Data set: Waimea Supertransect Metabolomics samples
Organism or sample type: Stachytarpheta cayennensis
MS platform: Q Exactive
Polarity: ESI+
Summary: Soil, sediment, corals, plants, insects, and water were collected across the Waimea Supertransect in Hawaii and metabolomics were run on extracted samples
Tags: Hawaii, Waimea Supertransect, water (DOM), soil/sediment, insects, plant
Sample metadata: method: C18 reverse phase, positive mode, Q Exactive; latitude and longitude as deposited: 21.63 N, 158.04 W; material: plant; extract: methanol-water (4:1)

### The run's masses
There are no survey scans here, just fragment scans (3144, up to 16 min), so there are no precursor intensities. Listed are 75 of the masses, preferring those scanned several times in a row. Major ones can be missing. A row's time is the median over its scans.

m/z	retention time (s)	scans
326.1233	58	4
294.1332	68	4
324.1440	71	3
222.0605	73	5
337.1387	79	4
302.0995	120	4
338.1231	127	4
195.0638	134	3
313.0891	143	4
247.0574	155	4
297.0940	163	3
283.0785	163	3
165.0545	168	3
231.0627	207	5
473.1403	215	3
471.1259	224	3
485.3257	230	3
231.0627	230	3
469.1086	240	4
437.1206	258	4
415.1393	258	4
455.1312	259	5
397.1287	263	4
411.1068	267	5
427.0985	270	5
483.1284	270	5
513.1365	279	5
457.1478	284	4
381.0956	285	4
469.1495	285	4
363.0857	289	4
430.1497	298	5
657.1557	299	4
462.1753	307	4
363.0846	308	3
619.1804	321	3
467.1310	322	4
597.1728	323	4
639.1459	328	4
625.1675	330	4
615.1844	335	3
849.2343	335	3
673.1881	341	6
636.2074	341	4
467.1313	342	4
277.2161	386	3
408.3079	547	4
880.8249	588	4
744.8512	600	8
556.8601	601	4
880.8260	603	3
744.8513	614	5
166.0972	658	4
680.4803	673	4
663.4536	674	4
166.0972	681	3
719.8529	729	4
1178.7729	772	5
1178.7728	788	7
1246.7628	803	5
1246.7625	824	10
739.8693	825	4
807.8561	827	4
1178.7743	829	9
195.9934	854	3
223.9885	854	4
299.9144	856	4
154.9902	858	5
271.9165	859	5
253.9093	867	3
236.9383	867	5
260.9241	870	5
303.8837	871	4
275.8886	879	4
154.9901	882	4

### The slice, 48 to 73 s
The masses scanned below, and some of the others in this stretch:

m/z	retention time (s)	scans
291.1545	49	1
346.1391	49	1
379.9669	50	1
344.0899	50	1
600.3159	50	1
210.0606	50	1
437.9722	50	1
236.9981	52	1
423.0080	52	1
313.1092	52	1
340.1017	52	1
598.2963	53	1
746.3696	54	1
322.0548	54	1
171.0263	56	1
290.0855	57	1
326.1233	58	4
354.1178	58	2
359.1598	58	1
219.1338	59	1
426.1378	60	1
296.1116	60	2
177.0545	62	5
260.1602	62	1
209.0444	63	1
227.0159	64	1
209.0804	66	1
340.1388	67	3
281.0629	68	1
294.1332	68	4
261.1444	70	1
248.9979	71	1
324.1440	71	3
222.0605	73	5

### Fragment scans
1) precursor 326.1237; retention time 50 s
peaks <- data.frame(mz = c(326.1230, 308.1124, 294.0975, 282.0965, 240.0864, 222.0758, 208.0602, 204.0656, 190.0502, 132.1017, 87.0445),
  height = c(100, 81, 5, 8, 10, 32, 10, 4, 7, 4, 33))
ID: Ion formula probably C15H20NO7+. Another ion of the same compound would help confirm this. (p = 0.64)

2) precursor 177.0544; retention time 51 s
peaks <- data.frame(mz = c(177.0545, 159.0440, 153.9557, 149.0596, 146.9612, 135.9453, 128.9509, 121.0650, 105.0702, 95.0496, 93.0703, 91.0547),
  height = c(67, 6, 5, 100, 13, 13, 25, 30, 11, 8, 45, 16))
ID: Peaks explained: 149.0596 C9H9O2+, 121.0650 C8H9O+, 93.0703 C7H9+. Ion formula probably C10H9O3+. (p = 0.72)

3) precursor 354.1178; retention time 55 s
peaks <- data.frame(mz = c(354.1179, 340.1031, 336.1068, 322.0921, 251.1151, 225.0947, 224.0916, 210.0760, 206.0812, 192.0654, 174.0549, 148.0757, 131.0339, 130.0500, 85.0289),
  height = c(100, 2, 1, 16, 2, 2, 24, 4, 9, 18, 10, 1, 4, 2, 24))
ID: Composition C16H20NO8+; not identified further. (p = 1.00)

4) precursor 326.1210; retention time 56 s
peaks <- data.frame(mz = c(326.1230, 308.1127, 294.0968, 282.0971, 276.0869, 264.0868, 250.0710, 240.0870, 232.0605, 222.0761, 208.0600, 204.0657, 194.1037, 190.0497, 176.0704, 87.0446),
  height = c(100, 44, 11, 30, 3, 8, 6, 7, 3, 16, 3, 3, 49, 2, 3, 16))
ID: Neutral losses: CH4O to 294.0968. By mass alone: 87.0446 C4H7O2+.

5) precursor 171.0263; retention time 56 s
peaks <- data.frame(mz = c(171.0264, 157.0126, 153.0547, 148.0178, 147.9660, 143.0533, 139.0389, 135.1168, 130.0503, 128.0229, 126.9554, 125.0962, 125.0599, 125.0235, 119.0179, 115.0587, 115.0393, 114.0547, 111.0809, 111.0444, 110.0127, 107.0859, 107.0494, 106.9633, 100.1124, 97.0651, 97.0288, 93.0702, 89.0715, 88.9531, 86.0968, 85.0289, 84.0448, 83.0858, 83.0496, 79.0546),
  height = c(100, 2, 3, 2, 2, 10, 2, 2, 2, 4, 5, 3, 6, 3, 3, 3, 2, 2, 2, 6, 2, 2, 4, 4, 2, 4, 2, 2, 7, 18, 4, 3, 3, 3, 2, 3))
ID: By mass alone: 115.0393 C5H7O3+, 85.0289 C4H5O2+.

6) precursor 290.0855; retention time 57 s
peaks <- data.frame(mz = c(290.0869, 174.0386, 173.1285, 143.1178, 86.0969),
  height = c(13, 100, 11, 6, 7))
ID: Likely Adenosine, Nc1ncnc2c1ncn2C1OC(CO)C(O)C1O or a close isomer (C10H13N5O4, [M+Na]+). Another ion of the same compound would help confirm this. (p = 0.76)

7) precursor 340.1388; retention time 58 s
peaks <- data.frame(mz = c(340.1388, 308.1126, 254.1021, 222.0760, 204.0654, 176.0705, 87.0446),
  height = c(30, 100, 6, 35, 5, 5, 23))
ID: Assigned product ions: 308.1126 C15H18NO6+, 222.0760 C11H12NO4+, 87.0446 C4H7O2+. Composition C16H22NO7+; not identified further. (p = 0.92)

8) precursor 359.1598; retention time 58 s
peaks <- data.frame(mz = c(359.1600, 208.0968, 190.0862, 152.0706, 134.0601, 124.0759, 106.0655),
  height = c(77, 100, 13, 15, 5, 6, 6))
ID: Best formula C19H22N2O5 as [M+H]+; not identified further.

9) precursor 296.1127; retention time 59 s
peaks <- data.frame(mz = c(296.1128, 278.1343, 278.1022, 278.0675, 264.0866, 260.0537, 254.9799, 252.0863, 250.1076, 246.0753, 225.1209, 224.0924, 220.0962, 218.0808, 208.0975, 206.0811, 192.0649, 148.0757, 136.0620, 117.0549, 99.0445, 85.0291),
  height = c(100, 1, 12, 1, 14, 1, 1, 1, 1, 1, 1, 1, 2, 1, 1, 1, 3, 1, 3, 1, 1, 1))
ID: Composition C14H18NO6+; not identified further. (p = 1.00).
Ranked candidates for C14H17NO6 [M+H]+:
- Prulaurasin, N#CC(OC1OC(CO)C(O)C(O)C1O)c1ccccc1 37%
- O=C(O)CCCC(NC(C(=O)O)c1ccccc1)C(=O)O 6%
- something else 57%

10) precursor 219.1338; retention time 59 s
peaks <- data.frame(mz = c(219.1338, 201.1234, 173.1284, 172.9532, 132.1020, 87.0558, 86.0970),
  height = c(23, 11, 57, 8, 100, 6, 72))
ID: Serylleucine, C9H18N2O4, [M+H]+, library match (level 2). SMILES C(N)(CO)C(=O)NC(CC(C)C)C(=O)O Stereochemistry is not determined. (Organic acids and derivatives > Carboxylic acids and derivatives)

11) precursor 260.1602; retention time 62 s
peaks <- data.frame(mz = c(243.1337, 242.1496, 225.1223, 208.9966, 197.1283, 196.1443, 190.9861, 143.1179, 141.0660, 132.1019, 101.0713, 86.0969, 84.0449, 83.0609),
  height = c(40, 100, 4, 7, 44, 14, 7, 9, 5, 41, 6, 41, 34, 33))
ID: C11H22N3O4+; most likely C11H21N3O4 as [M+H]+. No structure assigned. (p = 0.98). Likely class: Carboxylic acids and derivatives.
Ranked candidates for C11H21N3O4 [M+H]+:
- Gln-Ile, CCC(C)C(NC(=O)C(N)CCC(N)=O)C(=O)O 10%
- Gln-Leu, CC(C)CC(NC(=O)C(N)CCC(N)=O)C(=O)O 6%
- something else 84%

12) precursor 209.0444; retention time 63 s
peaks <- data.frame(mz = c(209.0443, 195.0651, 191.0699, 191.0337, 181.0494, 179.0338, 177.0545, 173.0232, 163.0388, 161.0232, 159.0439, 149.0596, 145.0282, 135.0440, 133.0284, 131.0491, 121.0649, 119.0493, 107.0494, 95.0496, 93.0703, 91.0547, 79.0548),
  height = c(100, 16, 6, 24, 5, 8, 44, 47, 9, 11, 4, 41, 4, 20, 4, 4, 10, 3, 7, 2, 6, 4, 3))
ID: Fragments: 191.0337 C10H7O4+, 161.0232 C9H5O3+, 135.0440 C8H7O2+. Composition C10H9O5+; not identified further. (p = 0.99)

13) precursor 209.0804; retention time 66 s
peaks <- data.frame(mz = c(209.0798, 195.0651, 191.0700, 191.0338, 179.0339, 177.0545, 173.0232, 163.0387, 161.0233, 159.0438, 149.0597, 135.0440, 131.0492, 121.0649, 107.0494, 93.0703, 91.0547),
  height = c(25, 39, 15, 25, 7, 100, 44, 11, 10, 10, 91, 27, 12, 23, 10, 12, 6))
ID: Composition C11H13O4+; not identified further. (p = 1.00)

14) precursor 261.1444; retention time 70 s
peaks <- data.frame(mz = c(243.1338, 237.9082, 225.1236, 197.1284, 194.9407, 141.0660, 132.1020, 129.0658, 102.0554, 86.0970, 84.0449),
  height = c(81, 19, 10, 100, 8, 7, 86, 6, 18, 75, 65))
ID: C11H21N2O5+; most likely C11H20N2O5 as [M+H]+. No structure assigned. (p = 0.97). Likely class: Carboxylic acids and derivatives.
Ranked candidates for C11H20N2O5 [M+H]+:
- Glu-Leu, CC(C)CC(NC(=O)C(N)CCC(=O)O)C(=O)O 50%
- glutamylisoleucine, CCC(C)C(NC(=O)C(N)CCC(=O)O)C(=O)O 4%
- something else 46%

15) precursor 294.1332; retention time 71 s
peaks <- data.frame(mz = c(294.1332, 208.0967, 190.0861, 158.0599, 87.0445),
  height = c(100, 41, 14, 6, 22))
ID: Composition C15H20NO5+; not identified further. (p = 0.98)

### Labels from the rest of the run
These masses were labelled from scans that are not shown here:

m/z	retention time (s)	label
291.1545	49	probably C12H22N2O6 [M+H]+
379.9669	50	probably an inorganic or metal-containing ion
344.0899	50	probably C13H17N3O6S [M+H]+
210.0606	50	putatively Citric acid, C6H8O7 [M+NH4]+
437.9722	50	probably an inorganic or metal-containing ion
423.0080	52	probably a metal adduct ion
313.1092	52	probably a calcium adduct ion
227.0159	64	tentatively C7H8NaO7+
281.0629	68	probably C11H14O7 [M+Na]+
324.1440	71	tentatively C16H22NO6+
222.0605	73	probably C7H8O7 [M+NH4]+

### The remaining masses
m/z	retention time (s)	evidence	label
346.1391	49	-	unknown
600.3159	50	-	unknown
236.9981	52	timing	probably [M+2Na-H]+ of the molecule that gives 210.0606 (putatively Citric acid)
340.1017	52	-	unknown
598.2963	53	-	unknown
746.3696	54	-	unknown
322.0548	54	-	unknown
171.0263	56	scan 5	unknown
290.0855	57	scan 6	likely Adenosine or an isomer, C10H13N5O4 [M+Na]+
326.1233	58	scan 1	tentatively C15H20NO7+
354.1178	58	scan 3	C16H20NO8+
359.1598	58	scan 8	probably C19H22N2O5 [M+H]+
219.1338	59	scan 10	putatively Serylleucine or an isomer, C9H18N2O4 [M+H]+
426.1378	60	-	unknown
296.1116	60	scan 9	C14H18NO6+
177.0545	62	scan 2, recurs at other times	tentatively C10H9O3+ (perhaps background, or a peak's tail)
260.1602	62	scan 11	probably C11H21N3O4 [M+H]+
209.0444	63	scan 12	C10H9O5+
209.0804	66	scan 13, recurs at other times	C11H13O4+ (perhaps background, or a peak's tail)
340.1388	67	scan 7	C16H22NO7+
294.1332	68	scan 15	C15H20NO5+
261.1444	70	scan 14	probably C11H20N2O5 [M+H]+
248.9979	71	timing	probably [M+2Na-H]+ of the molecule that gives 222.0605 (C7H8O7)

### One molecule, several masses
- At 50 s, 2 masses probably come from one molecule, putatively Citric acid (C6H8O7): 210.0606 [M+NH4]+ and 236.9981 [M+2Na-H]+.
- At 73 s, 2 masses probably come from one molecule, C7H8O7: 222.0605 [M+NH4]+ and 248.9979 [M+2Na-H]+.